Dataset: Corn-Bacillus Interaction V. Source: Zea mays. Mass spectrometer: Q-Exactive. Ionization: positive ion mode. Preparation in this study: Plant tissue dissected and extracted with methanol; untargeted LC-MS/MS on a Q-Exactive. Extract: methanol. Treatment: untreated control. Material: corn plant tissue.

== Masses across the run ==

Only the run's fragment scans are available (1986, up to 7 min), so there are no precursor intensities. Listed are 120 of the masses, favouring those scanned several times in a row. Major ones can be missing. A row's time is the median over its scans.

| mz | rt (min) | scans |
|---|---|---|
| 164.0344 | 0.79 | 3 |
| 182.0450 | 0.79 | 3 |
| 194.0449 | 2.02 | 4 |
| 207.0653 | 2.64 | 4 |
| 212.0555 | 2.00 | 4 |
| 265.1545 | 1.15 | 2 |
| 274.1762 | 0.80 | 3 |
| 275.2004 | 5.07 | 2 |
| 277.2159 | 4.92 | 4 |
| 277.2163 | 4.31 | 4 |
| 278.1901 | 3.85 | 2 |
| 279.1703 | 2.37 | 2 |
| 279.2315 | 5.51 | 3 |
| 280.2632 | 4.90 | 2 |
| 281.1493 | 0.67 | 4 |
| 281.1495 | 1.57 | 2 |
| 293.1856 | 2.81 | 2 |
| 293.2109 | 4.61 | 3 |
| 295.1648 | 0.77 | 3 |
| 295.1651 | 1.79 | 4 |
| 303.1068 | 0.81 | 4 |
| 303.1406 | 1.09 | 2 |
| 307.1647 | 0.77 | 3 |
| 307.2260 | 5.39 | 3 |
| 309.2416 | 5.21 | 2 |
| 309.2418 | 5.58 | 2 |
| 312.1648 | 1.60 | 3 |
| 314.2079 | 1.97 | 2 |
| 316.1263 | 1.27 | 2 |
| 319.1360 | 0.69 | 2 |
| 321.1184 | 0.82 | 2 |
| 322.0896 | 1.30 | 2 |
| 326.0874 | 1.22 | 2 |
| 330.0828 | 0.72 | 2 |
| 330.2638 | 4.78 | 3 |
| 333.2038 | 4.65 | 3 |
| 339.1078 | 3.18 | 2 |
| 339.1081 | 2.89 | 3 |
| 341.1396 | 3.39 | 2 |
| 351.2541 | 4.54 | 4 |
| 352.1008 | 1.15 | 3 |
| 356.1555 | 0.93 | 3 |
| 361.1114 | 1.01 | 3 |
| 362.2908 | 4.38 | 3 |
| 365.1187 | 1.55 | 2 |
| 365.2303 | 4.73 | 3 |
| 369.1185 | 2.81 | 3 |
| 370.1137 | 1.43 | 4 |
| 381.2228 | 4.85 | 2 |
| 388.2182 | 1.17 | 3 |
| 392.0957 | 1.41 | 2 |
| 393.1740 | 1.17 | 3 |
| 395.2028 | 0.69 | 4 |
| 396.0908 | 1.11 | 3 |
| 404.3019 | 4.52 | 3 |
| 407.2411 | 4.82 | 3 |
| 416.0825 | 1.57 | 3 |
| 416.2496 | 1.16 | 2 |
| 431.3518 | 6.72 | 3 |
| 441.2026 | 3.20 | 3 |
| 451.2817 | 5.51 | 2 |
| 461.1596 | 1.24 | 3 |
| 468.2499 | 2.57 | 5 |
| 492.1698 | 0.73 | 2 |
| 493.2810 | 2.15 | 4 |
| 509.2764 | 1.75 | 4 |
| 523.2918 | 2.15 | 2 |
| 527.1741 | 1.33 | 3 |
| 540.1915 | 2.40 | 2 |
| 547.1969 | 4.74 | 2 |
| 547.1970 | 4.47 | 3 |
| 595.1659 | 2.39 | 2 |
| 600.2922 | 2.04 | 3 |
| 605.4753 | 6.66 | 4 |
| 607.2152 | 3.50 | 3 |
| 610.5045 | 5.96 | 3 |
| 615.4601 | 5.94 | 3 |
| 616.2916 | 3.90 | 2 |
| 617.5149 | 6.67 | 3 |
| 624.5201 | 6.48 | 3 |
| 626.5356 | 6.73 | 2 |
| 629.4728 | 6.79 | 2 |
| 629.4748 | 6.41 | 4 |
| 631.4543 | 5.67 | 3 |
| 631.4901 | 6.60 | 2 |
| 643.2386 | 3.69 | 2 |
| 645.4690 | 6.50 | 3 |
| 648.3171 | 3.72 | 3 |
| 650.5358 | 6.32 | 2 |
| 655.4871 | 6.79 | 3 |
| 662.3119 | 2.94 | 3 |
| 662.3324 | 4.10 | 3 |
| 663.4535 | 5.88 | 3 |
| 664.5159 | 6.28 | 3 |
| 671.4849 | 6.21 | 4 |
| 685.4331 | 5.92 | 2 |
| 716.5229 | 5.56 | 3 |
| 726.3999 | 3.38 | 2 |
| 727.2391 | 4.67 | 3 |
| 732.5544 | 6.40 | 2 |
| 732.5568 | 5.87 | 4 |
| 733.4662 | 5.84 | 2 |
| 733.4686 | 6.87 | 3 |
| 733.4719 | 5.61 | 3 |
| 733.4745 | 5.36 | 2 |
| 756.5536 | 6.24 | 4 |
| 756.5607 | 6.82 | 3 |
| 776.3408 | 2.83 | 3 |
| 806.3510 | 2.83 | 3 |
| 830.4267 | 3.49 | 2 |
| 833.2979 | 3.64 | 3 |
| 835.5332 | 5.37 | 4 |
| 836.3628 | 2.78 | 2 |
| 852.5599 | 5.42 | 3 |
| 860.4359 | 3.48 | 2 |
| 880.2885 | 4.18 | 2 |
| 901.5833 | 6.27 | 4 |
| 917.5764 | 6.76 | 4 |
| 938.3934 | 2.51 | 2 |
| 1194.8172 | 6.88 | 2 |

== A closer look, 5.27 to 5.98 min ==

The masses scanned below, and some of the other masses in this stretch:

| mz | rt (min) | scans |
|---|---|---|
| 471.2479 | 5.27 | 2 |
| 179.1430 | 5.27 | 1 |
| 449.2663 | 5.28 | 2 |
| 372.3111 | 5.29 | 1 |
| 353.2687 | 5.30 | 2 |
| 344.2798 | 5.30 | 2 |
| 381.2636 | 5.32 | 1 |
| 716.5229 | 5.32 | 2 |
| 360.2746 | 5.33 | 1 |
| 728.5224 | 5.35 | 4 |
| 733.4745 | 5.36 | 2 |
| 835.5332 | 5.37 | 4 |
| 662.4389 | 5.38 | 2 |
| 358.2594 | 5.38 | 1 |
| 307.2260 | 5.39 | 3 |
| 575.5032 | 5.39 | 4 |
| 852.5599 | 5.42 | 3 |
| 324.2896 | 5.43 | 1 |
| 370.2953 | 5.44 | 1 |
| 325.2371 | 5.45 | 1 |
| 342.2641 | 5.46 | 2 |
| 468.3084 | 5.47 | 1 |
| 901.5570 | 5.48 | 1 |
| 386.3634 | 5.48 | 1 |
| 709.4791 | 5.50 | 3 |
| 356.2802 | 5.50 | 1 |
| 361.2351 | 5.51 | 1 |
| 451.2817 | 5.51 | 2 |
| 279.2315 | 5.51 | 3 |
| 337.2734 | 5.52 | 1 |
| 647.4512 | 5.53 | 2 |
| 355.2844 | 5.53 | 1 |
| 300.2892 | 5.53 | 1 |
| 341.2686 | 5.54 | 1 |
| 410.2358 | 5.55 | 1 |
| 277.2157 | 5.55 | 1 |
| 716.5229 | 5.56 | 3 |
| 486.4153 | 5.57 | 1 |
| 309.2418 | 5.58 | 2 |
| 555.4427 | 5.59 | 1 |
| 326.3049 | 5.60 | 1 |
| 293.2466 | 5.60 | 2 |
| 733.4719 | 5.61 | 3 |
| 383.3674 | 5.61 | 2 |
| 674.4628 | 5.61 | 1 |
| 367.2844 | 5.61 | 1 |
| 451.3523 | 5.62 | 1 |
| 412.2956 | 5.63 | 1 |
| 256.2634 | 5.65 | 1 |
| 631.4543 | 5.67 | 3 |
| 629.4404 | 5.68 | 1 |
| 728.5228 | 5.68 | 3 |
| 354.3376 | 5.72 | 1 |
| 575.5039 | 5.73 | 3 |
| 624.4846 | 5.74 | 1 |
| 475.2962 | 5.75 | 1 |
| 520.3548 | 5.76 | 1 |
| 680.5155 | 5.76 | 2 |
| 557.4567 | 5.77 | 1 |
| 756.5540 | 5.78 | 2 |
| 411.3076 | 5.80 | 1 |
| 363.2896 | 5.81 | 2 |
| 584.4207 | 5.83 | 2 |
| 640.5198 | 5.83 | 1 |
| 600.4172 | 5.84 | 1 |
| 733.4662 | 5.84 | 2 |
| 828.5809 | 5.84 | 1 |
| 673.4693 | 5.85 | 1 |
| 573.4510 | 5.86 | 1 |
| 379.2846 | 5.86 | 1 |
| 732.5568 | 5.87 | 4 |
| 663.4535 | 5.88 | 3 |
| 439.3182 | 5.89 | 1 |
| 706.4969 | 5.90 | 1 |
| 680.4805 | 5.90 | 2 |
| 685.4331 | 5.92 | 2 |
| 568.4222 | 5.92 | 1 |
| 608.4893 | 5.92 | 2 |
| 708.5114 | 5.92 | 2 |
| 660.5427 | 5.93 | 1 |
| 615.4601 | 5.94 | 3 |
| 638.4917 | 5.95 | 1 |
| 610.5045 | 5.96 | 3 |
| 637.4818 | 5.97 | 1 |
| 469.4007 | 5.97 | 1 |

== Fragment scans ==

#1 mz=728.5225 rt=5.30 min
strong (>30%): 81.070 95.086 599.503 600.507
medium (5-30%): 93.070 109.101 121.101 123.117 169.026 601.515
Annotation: Likely CCCCCC=CCC=CCCCCCCCC(=O)OCC(COP(=O)(O)OC)OC(=O)CCCCCCCC=CCC=CCCCCC or a close isomer (C40H71O8P, [M+NH4]+). Confidence 0.72.
Peaks: m/z 599.503 C39H67O4+; m/z 169.026 C4H10O5P+; m/z 123.117 C9H15+; m/z 121.101 C9H13+; m/z 109.101 C8H13+; m/z 95.086 C7H11+; m/z 93.070 C7H9+; m/z 81.070 C6H9+

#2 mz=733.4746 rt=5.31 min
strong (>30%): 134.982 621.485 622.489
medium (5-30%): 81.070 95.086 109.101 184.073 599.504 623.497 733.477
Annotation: Tentatively CCCCCC=CCC=CCCCCCCCC(=O)OCC(COP(=O)(O)OC)OC(=O)CCCCCCCC=CCC=CCCCCC or a related isomer (C40H71O8P, [M+Na]+). This scan alone may not settle the call. Confidence 0.56.
Peaks: m/z 733.477 C40H71NaO8P+ (precursor); m/z 134.982 CH5NaO4P+; m/z 109.101 C8H13+; m/z 95.086 C7H11+; m/z 81.070 C6H9+

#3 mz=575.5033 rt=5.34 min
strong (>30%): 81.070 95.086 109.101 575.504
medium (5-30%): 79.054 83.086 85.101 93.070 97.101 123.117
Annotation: Tentative composition C37H67O4+.
Peaks: m/z 575.504 C37H67O4+ (precursor); m/z 123.117 C9H15+; m/z 109.101 C8H13+; m/z 97.101 C7H13+; m/z 95.086 C7H11+; m/z 93.070 C7H9+; m/z 85.101 C6H13+; m/z 83.086 C6H11+; m/z 81.070 C6H9+; m/z 79.054 C6H7+

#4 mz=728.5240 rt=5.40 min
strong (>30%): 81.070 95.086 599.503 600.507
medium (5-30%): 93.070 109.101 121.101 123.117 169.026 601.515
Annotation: Likely CCCCCC=CCC=CCCCCCCCC(=O)OCC(COP(=O)(O)OC)OC(=O)CCCCCCCC=CCC=CCCCCC or a close isomer (C40H71O8P, [M+NH4]+). Confidence 0.72.
Peaks: m/z 599.503 C39H67O4+; m/z 169.026 C4H10O5P+; m/z 123.117 C9H15+; m/z 121.101 C9H13+; m/z 109.101 C8H13+; m/z 95.086 C7H11+; m/z 93.070 C7H9+; m/z 81.070 C6H9+

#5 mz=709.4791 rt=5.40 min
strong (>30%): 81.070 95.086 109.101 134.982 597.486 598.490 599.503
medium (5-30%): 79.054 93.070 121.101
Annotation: Ion C38H71NaO8P+, likely [M+Na]+ of C38H71O8P; structure open. Confidence 0.94. Likely class: Glycerophospholipids.
Peaks: m/z 599.503 C37H68NaO4+; m/z 134.982 CH5NaO4P+; m/z 121.101 C9H13+; m/z 109.101 C8H13+; m/z 95.086 C7H11+; m/z 93.070 C7H9+; m/z 81.070 C6H9+; m/z 79.054 C6H7+

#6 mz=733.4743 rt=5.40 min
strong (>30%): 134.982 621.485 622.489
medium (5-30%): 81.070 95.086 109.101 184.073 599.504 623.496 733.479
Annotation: Tentatively CCCCCC=CCC=CCCCCCCCC(=O)OCC(COP(=O)(O)OC)OC(=O)CCCCCCCC=CCC=CCCCCC or a related isomer (C40H71O8P, [M+Na]+). This scan alone may not settle the call. Confidence 0.57.
Peaks: m/z 733.479 C40H71NaO8P+ (precursor); m/z 134.982 CH5NaO4P+; m/z 109.101 C8H13+; m/z 95.086 C7H11+; m/z 81.070 C6H9+

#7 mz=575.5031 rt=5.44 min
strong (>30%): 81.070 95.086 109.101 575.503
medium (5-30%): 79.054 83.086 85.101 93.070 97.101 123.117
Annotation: Tentative composition C37H67O4+.
Peaks: m/z 575.503 C37H67O4+ (precursor); m/z 123.117 C9H15+; m/z 109.101 C8H13+; m/z 97.101 C7H13+; m/z 95.086 C7H11+; m/z 93.070 C7H9+; m/z 85.101 C6H13+; m/z 83.086 C6H11+; m/z 81.070 C6H9+; m/z 79.054 C6H7+

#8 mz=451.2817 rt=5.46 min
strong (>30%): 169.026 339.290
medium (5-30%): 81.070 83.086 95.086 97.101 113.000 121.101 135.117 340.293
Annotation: Tentatively CCCCCCCCC=CCCCCCCCC(=O)OCC(O)COP(=O)(O)OC or a related isomer (C22H43O7P, [M+H]+). Confidence 0.63. Likely class: Glycerophospholipids.
Peaks: m/z 339.290 C21H39O3+; m/z 169.026 C4H10O5P+; m/z 135.117 C10H15+; m/z 121.101 C9H13+; m/z 113.000 CH6O4P+; m/z 97.101 C7H13+; m/z 95.086 C7H11+; m/z 83.086 C6H11+; m/z 81.070 C6H9+

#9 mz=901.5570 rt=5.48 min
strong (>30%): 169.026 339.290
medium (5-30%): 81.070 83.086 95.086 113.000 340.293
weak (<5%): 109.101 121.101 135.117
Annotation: Elutes with scan 8, and together they fit one molecule, C22H43O7P, as [M+H]+ there and [2M+H]+ here. Tentatively CCCCCCCCC=CCCCCCCCC(=O)OCC(O)COP(=O)(O)OC or a related isomer (C22H43O7P, [2M+H]+). Confidence 0.52. Likely class: Glycerophospholipids. This ion alone may not settle the call.
Peaks: m/z 339.290 C21H39O3+; m/z 169.026 C4H10O5P+; m/z 135.117 C10H15+; m/z 121.101 C9H13+; m/z 113.000 CH6O4P+; m/z 109.101 C8H13+; m/z 95.086 C7H11+; m/z 83.086 C6H11+; m/z 81.070 C6H9+

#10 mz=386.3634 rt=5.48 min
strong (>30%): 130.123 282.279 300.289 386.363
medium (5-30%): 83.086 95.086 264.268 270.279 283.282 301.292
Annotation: Ion C23H48NO3+, likely [M+H]+ of C23H47NO3; structure open. Confidence 0.74.
Peaks: m/z 386.363 C23H48NO3+ (precursor); m/z 300.289 C18H38NO2+ (loss of C5H10O); m/z 282.279 C18H36NO+; m/z 270.279 C17H36NO+; m/z 130.123 C7H16NO+; m/z 95.086 C7H11+; m/z 83.086 C6H11+

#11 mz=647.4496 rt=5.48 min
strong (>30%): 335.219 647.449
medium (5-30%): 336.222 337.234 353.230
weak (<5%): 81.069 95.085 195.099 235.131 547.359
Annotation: Tentative composition C36H64NaO8+. Confidence 0.80.
Peaks: m/z 647.449 C36H64NaO8+ (precursor); m/z 547.359 C30H52NaO7+; m/z 353.230 C18H34NaO5+; m/z 337.234 C18H34NaO4+; m/z 335.219 C18H32NaO4+; m/z 235.131 C12H20NaO3+

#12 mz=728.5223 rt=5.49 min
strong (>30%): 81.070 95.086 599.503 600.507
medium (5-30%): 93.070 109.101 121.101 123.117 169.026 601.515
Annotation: Tentative composition C40H75NO8P+. Confidence 0.85.
Peaks: m/z 599.503 C39H67O4+; m/z 169.026 C4H10O5P+; m/z 123.117 C9H15+; m/z 121.101 C9H13+; m/z 109.101 C8H13+; m/z 95.086 C7H11+; m/z 93.070 C7H9+; m/z 81.070 C6H9+

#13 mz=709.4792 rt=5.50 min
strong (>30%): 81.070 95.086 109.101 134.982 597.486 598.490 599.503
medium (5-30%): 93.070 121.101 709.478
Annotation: Ion C38H71NaO8P+, likely [M+Na]+ of C38H71O8P; structure open. Confidence 0.94. Likely class: Glycerophospholipids.
Peaks: m/z 709.478 C38H71NaO8P+ (precursor); m/z 599.503 C37H68NaO4+; m/z 134.982 CH5NaO4P+; m/z 121.101 C9H13+; m/z 109.101 C8H13+; m/z 95.086 C7H11+; m/z 93.070 C7H9+; m/z 81.070 C6H9+

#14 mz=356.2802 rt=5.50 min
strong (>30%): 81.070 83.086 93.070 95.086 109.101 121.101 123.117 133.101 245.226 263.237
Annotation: Tentatively the lipid FA 18:2 ester of glycolic acid (C20H34O4, [M+NH4]+). Confidence 0.50.
Peaks: m/z 263.237 C18H31O+ (loss of C2H7NO3); m/z 245.226 C18H29+; m/z 133.101 C10H13+; m/z 123.117 C9H15+; m/z 121.101 C9H13+; m/z 109.101 C8H13+; m/z 95.086 C7H11+; m/z 93.070 C7H9+; m/z 83.086 C6H11+; m/z 81.070 C6H9+

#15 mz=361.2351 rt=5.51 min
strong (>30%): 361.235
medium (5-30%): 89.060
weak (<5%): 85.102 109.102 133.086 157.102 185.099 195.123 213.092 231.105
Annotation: Elutes with scan 14, and the two masses fit one molecule, C20H34O4, as [M+NH4]+ there and [M+Na]+ here. That would make the ion C20H34NaO4+.
Peaks: m/z 361.235 C20H34NaO4+ (precursor); m/z 157.102 C12H13+; m/z 109.102 C8H13+; m/z 85.102 C6H13+

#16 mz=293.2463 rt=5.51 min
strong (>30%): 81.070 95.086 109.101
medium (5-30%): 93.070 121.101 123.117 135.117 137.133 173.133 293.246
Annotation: Tentatively the lipid FA 18:3 methyl ester (C19H32O2, [M+H]+). Confidence 0.54.
Peaks: m/z 293.246 C19H33O2+ (precursor); m/z 137.133 C10H17+; m/z 135.117 C10H15+; m/z 123.117 C9H15+; m/z 121.101 C9H13+; m/z 109.101 C8H13+; m/z 95.086 C7H11+; m/z 93.070 C7H9+; m/z 81.070 C6H9+

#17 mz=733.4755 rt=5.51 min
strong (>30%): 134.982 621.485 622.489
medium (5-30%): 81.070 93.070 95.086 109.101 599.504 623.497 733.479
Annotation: Tentatively CCCCCC=CCC=CCCCCCCCC(=O)OCC(COP(=O)(O)OC)OC(=O)CCCCCCCC=CCC=CCCCCC or a related isomer (C40H71O8P, [M+Na]+). This scan alone may not settle the call. Confidence 0.57.
Peaks: m/z 733.479 C40H71NaO8P+ (precursor); m/z 134.982 CH5NaO4P+; m/z 109.101 C8H13+; m/z 95.086 C7H11+; m/z 93.070 C7H9+; m/z 81.070 C6H9+

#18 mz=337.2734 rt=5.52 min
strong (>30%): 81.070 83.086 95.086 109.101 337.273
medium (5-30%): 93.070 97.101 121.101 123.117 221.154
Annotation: Tentatively the lipid MG 18:2 (C21H38O4, [M+H-H2O]+). Confidence 0.58.
Peaks: m/z 337.273 C21H37O3+ (precursor); m/z 221.154 C14H21O2+; m/z 123.117 C9H15+; m/z 121.101 C9H13+; m/z 109.101 C8H13+; m/z 97.101 C7H13+; m/z 95.086 C7H11+; m/z 93.070 C7H9+; m/z 83.086 C6H11+; m/z 81.070 C6H9+

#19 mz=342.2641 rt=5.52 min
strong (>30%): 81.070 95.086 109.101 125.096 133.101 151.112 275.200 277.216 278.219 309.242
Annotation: Composition C19H36NO4+; not identified further. This scan alone may not settle the call. Confidence 0.95.
Peaks: m/z 277.216 C18H29O2+; m/z 275.200 C18H27O2+; m/z 151.112 C10H15O+; m/z 133.101 C10H13+; m/z 125.096 C8H13O+; m/z 109.101 C8H13+; m/z 95.086 C7H11+; m/z 81.070 C6H9+

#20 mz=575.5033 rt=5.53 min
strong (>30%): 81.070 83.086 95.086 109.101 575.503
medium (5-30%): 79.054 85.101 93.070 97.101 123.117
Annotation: Tentative composition C37H67O4+. This spectrum alone may not be enough to confirm it. Confidence 0.62.
Peaks: m/z 575.503 C37H67O4+ (precursor); m/z 123.117 C9H15+; m/z 109.101 C8H13+; m/z 97.101 C7H13+; m/z 95.086 C7H11+; m/z 93.070 C7H9+; m/z 85.101 C6H13+; m/z 83.086 C6H11+; m/z 81.070 C6H9+; m/z 79.054 C6H7+

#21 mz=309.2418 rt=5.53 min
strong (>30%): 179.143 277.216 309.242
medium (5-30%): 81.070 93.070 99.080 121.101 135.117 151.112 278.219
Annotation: Likely the lipid FA 18:3;O methyl ester (C19H32O3, [M+H]+). Confidence 0.73.
Peaks: m/z 309.242 C19H33O3+ (precursor); m/z 277.216 C18H29O2+ (loss of CH4O); m/z 179.143 C12H19O+; m/z 151.112 C10H15O+; m/z 135.117 C10H15+; m/z 121.101 C9H13+; m/z 99.080 C6H11O+; m/z 93.070 C7H9+; m/z 81.070 C6H9+

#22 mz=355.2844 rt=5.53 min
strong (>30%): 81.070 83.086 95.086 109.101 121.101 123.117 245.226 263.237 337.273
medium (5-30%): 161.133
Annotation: Appears at about the same time as scan 18, and together they fit one molecule, C21H38O4, as [M+H-H2O]+ there and [M+H]+ here. The ion is then C21H39O4+.
Peaks: m/z 337.273 C21H37O3+ (loss of H2O); m/z 263.237 C18H31O+ (loss of C3H8O3); m/z 245.226 C18H29+; m/z 161.133 C12H17+; m/z 123.117 C9H15+; m/z 121.101 C9H13+; m/z 109.101 C8H13+; m/z 95.086 C7H11+; m/z 83.086 C6H11+; m/z 81.070 C6H9+

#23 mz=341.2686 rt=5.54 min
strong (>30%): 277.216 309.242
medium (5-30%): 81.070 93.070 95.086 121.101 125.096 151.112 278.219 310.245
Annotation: Ion C20H37O4+, likely [M+H]+ of C20H36O4; structure open. This scan alone may not settle the call. Confidence 0.90.
Peaks: m/z 309.242 C19H33O3+ (loss of CH4O); m/z 277.216 C18H29O2+; m/z 151.112 C10H15O+; m/z 125.096 C8H13O+; m/z 121.101 C9H13+; m/z 95.086 C7H11+; m/z 93.070 C7H9+; m/z 81.070 C6H9+

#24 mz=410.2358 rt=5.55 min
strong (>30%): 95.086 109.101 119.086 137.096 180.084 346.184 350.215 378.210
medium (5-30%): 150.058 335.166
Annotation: Tentative composition C22H36NO4S+. Confidence 0.76.
Peaks: m/z 378.210 C21H32NO3S+ (loss of CH4O); m/z 350.215 C20H32NO2S+ (loss of C2H4O2); m/z 346.184 C20H28NO2S+; m/z 335.166 C19H27O3S+ (loss of C3H9NO); m/z 180.084 C10H14NS+; m/z 150.058 C5H12NO2S+; m/z 137.096 C9H13O+; m/z 119.086 C9H11+; m/z 109.101 C8H13+; m/z 95.086 C7H11+

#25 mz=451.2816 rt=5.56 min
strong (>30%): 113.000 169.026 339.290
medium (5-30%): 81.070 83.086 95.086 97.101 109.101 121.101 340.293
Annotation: Tentatively CCCCCCCCC=CCCCCCCCC(=O)OCC(O)COP(=O)(O)OC or a related isomer (C22H43O7P, [M+H]+). Confidence 0.63. Likely class: Glycerophospholipids.
Peaks: m/z 339.290 C21H39O3+; m/z 169.026 C4H10O5P+; m/z 121.101 C9H13+; m/z 113.000 CH6O4P+; m/z 109.101 C8H13+; m/z 97.101 C7H13+; m/z 95.086 C7H11+; m/z 83.086 C6H11+; m/z 81.070 C6H9+

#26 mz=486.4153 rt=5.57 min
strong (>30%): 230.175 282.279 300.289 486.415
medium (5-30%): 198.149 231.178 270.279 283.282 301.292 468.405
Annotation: Tentatively the lipid Cer 28:1;O4 (C28H55NO5, [M+H]+). Confidence 0.54.
Peaks: m/z 486.415 C28H56NO5+ (precursor); m/z 468.405 C28H54NO4+ (loss of H2O); m/z 300.289 C18H38NO2+; m/z 282.279 C18H36NO+; m/z 270.279 C17H36NO+; m/z 230.175 C12H24NO3+; m/z 198.149 C11H20NO2+

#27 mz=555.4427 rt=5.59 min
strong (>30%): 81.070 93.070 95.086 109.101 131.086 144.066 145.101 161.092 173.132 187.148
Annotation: Fragments with one fitting formula: 173.132 C13H17+, 145.101 C11H13+, 144.066 C6H10NO3+, 131.086 C10H11+, 109.101 C8H13+, 95.086 C7H11+, 93.070 C7H9+, 81.070 C6H9+.

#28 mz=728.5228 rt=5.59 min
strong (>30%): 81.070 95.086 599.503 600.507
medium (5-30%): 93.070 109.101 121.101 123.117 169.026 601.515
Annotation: Tentative composition C40H75NO8P+. Confidence 0.79.
Peaks: m/z 599.503 C39H67O4+; m/z 169.026 C4H10O5P+; m/z 123.117 C9H15+; m/z 121.101 C9H13+; m/z 109.101 C8H13+; m/z 95.086 C7H11+; m/z 93.070 C7H9+; m/z 81.070 C6H9+

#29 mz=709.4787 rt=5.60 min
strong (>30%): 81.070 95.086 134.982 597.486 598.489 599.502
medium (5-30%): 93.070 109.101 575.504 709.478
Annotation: Ion C38H71NaO8P+, likely [M+Na]+ of C38H71O8P; structure open. Confidence 0.87. Likely class: Glycerophospholipids. This scan alone may not settle the call.
Peaks: m/z 709.478 C38H71NaO8P+ (precursor); m/z 599.502 C37H68NaO4+; m/z 134.982 CH5NaO4P+; m/z 109.101 C8H13+; m/z 95.086 C7H11+; m/z 93.070 C7H9+; m/z 81.070 C6H9+
Candidates for C38H71O8P [M+Na]+, with the chance of each: 15% CCCCCC=CCC=CCCCCCCCC(=O)OC(COC(=O)CCCCCCCCCCCCCCC)COP(=O)(O)OC; 3% CCCCCCC=CCC=CCCCCCCCC(=O)OC(COC(=O)CCCCCCCCCCCCCC)COP(=O)(O)OC; 3% CCCCC=CCC=CCCCCCCCC(=O)OC(COC(=O)CCCCCCCCCCCCCCCC)COP(=O)(O)OC; 79% not listed

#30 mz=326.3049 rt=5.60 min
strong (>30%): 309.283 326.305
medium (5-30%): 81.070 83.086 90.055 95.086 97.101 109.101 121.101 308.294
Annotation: Composition C20H40NO2+; not identified further. Confidence 1.00. Likely class: Organonitrogen compounds.
Peaks: m/z 326.305 C20H40NO2+ (precursor); m/z 308.294 C20H38NO+ (loss of H2O); m/z 121.101 C9H13+; m/z 109.101 C8H13+; m/z 97.101 C7H13+; m/z 95.086 C7H11+; m/z 90.055 C3H8NO2+; m/z 83.086 C6H11+; m/z 81.070 C6H9+

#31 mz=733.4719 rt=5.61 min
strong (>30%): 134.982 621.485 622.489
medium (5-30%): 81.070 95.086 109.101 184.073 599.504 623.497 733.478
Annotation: Fragments with one fitting formula: 109.101 C8H13+, 95.086 C7H11+, 81.070 C6H9+.

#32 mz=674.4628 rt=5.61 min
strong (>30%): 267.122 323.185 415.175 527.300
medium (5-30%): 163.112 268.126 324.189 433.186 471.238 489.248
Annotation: [M+NH4]+ of C39H60O8, probably CC(C)(C)c1cc(CCC(=O)OCC(CO)(CO)COC(=O)CCc2cc(C(C)(C)C)c(O)c(C(C)(C)C)c2)cc(C(C)(C)C)c1O. Confidence 0.76. Likely class: Benzene and substituted derivatives.
Peaks: m/z 489.248 C27H37O8+; m/z 433.186 C23H29O8+; m/z 323.185 C18H27O5+; m/z 267.122 C14H19O5+; m/z 163.112 C11H15O+
Candidates for C39H60O8 [M+NH4]+, with the chance of each: 76% CC(C)(C)c1cc(CCC(=O)OCC(CO)(CO)COC(=O)CCc2cc(C(C)(C)C)c(O)c(C(C)(C)C)c2)cc(C(C)(C)C)c1O; 24% not listed

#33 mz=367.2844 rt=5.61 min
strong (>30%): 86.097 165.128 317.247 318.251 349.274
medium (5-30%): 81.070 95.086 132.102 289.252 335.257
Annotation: Precursor loses H2O to 349.274, CH4O to 335.257. Fragments with one fitting formula: 95.086 C7H11+, 86.097 C5H12N+, 81.070 C6H9+. Possible markers: 86.097 (leucine or isoleucine immonium).

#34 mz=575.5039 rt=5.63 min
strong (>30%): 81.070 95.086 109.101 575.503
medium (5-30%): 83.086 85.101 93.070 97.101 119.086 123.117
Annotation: Ranked ion formulas (unconfirmed): C37H67O4+ 0.75. Assuming C37H67O4+: fragment formulas: 123.117 C9H15+, 119.086 C9H11+, 109.101 C8H13+, 97.101 C7H13+, 95.086 C7H11+, 93.070 C7H9+, 85.101 C6H13+, 83.086 C6H11+, 81.070 C6H9+.

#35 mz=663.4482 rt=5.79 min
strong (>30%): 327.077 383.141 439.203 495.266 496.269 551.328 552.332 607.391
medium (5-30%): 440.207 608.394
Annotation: [M+H]+ of C42H63O4P, probably Tris(2,4-di-tert-butylphenyl)phosphate, CC(C)(C)c1ccc(OP(=O)(Oc2ccc(C(C)(C)C)cc2C(C)(C)C)Oc2ccc(C(C)(C)C)cc2C(C)(C)C)c(C(C)(C)C)c1. Confidence 0.82. Likely class: Organic phosphoric acids and derivatives.
Peaks: m/z 607.391 C38H56O4P+ (loss of C4H8); m/z 551.328 C34H48O4P+; m/z 495.266 C30H40O4P+; m/z 439.203 C26H32O4P+; m/z 383.141 C22H24O4P+; m/z 327.077 C18H16O4P+
Candidates for C42H63O4P [M+H]+, with the chance of each: 82% Tris(2,4-di-tert-butylphenyl)phosphate, CC(C)(C)c1ccc(OP(=O)(Oc2ccc(C(C)(C)C)cc2C(C)(C)C)Oc2ccc(C(C)(C)C)cc2C(C)(C)C)c(C(C)(C)C)c1; 18% not listed

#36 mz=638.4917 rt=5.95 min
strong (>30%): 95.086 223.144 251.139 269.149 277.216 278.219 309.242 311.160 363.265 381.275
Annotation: Fragments with one fitting formula: 95.086 C7H11+.

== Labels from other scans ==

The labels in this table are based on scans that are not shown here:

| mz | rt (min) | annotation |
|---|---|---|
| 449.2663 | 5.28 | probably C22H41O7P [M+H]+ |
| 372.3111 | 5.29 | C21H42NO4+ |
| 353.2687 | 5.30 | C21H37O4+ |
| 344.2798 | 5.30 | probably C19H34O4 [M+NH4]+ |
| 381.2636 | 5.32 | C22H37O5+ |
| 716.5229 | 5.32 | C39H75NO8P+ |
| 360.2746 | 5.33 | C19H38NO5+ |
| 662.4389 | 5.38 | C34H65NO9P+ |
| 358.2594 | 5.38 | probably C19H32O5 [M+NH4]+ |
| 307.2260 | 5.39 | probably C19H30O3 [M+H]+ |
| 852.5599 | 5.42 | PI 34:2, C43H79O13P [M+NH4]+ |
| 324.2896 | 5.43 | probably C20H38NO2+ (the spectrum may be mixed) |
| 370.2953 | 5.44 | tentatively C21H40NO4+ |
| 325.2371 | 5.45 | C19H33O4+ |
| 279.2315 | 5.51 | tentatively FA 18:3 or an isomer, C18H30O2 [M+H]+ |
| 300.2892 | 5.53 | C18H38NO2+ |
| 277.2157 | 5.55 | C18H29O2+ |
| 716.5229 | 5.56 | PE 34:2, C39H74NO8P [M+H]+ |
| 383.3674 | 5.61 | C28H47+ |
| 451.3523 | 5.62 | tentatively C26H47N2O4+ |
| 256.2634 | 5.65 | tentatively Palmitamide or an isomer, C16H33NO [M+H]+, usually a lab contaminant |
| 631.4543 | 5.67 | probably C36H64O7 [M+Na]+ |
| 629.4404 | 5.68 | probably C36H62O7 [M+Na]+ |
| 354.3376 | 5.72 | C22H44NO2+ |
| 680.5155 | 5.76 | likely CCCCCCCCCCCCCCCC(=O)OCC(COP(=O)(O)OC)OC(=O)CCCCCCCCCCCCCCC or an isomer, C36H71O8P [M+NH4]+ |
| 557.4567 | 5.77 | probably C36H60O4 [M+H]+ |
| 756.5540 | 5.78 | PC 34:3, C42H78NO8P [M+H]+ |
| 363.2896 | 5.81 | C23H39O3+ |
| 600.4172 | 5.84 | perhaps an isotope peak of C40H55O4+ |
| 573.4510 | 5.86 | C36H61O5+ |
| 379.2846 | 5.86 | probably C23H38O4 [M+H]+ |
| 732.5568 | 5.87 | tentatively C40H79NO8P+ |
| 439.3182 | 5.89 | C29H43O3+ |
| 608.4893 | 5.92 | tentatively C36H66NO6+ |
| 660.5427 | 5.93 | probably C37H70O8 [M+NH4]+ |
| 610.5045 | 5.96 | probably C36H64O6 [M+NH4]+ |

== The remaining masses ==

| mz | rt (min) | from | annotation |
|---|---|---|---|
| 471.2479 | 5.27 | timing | probably [M+Na]+ of the molecule that gives 449.2663 (C22H41O7P) |
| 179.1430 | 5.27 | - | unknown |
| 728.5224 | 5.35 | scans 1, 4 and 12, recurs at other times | likely CCCCCC=CCC=CCCCCCCCC(=O)OCC(COP(=O)(O)OC)OC(=O)CCCCCCCC=CCC=CCCCCC or an isomer, C40H71O8P [M+NH4]+ (perhaps background, or a peak's tail) |
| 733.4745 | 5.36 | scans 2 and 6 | tentatively CCCCCC=CCC=CCCCCCCCC(=O)OCC(COP(=O)(O)OC)OC(=O)CCCCCCCC=CCC=CCCCCC or an isomer, C40H71O8P [M+Na]+ |
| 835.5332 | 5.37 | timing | probably [M+H]+ of the molecule that gives 852.5599 (PI 34:2) |
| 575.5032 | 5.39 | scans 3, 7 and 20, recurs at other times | tentatively C37H67O4+ (perhaps background, or a peak's tail) |
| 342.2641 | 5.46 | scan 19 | probably C19H36NO4+ |
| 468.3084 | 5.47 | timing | probably [M+NH4]+ of the molecule that gives 451.2817 (tentatively CCCCCCCCC=CCCCCCCCC(=O)OCC(O)COP(=O)(O)OC or an isomer) |
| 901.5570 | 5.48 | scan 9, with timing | probably [2M+H]+ of the molecule that gives 451.2817 (tentatively CCCCCCCCC=CCCCCCCCC(=O)OCC(O)COP(=O)(O)OC or an isomer) |
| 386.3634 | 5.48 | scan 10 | probably C23H47NO3 [M+H]+ |
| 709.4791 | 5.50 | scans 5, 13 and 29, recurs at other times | probably C38H71O8P [M+Na]+ (perhaps background, or a peak's tail) |
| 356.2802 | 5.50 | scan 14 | tentatively FA 18:2 ester of glycolic acid, C20H34O4 [M+NH4]+ |
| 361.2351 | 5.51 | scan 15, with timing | probably [M+Na]+ of the molecule that gives 356.2802 (tentatively FA 18:2 ester of glycolic acid) |
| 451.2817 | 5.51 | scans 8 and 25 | tentatively CCCCCCCCC=CCCCCCCCC(=O)OCC(O)COP(=O)(O)OC or an isomer, C22H43O7P [M+H]+ |
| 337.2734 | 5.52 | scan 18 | tentatively MG 18:2, C21H38O4 [M+H-H2O]+ |
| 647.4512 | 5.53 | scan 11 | tentatively C36H64NaO8+ |
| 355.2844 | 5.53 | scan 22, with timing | probably [M+H]+ of the molecule that gives 337.2734 (tentatively MG 18:2) |
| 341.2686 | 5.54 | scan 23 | probably C20H36O4 [M+H]+ |
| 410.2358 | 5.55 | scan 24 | tentatively C22H36NO4S+ |
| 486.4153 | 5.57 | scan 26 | tentatively Cer 28:1;O4, C28H55NO5 [M+H]+ |
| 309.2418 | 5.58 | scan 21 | likely FA 18:3;O methyl ester, C19H32O3 [M+H]+ |
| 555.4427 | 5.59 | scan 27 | unknown |
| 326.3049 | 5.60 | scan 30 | C20H40NO2+ |
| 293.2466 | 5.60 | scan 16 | tentatively FA 18:3 methyl ester, C19H32O2 [M+H]+ |
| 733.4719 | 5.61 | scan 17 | tentatively CCCCCC=CCC=CCCCCCCCC(=O)OCC(COP(=O)(O)OC)OC(=O)CCCCCCCC=CCC=CCCCCC or an isomer, C40H71O8P [M+Na]+ |
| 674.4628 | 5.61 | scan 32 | likely CC(C)(C)c1cc(CCC(=O)OCC(CO)(CO)COC(=O)CCc2cc(C(C)(C)C)c(O)c(C(C)(C)C)c2)cc(C(C)(C)C)c1O, C39H60O8 [M+NH4]+, usually a lab contaminant |
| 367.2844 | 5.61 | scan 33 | unknown |
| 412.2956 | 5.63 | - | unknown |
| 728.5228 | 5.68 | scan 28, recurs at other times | tentatively C40H75NO8P+ (perhaps background, or a peak's tail) |
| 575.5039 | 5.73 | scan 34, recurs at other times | unknown (perhaps background, or a peak's tail) |
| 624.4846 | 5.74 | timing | probably [M+NH4]+ of the molecule that gives 629.4404 (C36H62O7) |
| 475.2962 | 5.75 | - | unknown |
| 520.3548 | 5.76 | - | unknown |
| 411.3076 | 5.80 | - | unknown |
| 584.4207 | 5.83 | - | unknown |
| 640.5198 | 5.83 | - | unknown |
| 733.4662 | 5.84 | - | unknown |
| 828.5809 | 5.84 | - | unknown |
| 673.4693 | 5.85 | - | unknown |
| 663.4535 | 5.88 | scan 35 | likely Tris(2,4-di-tert-butylphenyl)phosphate, C42H63O4P [M+H]+, usually a lab contaminant |
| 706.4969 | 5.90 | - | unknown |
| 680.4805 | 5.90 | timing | probably [M+NH4]+ of the molecule that gives 663.4535 (likely Tris(2,4-di-tert-butylphenyl)phosphate), usually a lab contaminant |
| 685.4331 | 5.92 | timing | probably [M+Na]+ of the molecule that gives 663.4535 (likely Tris(2,4-di-tert-butylphenyl)phosphate), usually a lab contaminant |
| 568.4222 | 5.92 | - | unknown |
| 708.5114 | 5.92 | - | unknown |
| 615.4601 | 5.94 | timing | probably [M+Na]+ of the molecule that gives 610.5045 (C36H64O6) |
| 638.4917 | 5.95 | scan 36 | unknown |
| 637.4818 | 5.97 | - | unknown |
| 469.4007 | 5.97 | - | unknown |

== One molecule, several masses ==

- At 5.28 min, 2 masses probably come from one molecule, C22H41O7P: 449.2663 [M+H]+ and 471.2479 [M+Na]+.
- At 5.42 min, 2 masses probably come from one molecule, PI 34:2 (C43H79O13P): 852.5599 [M+NH4]+ and 835.5332 [M+H]+.
- At 5.50 min, 2 masses probably come from one molecule, tentatively FA 18:2 ester of glycolic acid (C20H34O4): 356.2802 [M+NH4]+ and 361.2351 [M+Na]+.
- At 5.51 min, 3 masses probably come from one molecule, tentatively CCCCCCCCC=CCCCCCCCC(=O)OCC(O)COP(=O)(O)OC or an isomer (C22H43O7P): 451.2817 [M+H]+, 468.3084 [M+NH4]+ and 901.5570 [2M+H]+.
- At 5.52 min, 2 masses probably come from one molecule, tentatively MG 18:2 (C21H38O4): 337.2734 [M+H-H2O]+ and 355.2844 [M+H]+.
- At 5.68 min, 2 masses probably come from one molecule, C36H62O7: 629.4404 [M+Na]+ and 624.4846 [M+NH4]+.
- At 5.88 min, 3 masses probably come from one molecule, likely Tris(2,4-di-tert-butylphenyl)phosphate (C42H63O4P), usually a lab contaminant: 663.4535 [M+H]+, 685.4331 [M+Na]+ and 680.4805 [M+NH4]+.
- At 5.96 min, 2 masses probably come from one molecule, C36H64O6: 610.5045 [M+NH4]+ and 615.4601 [M+Na]+.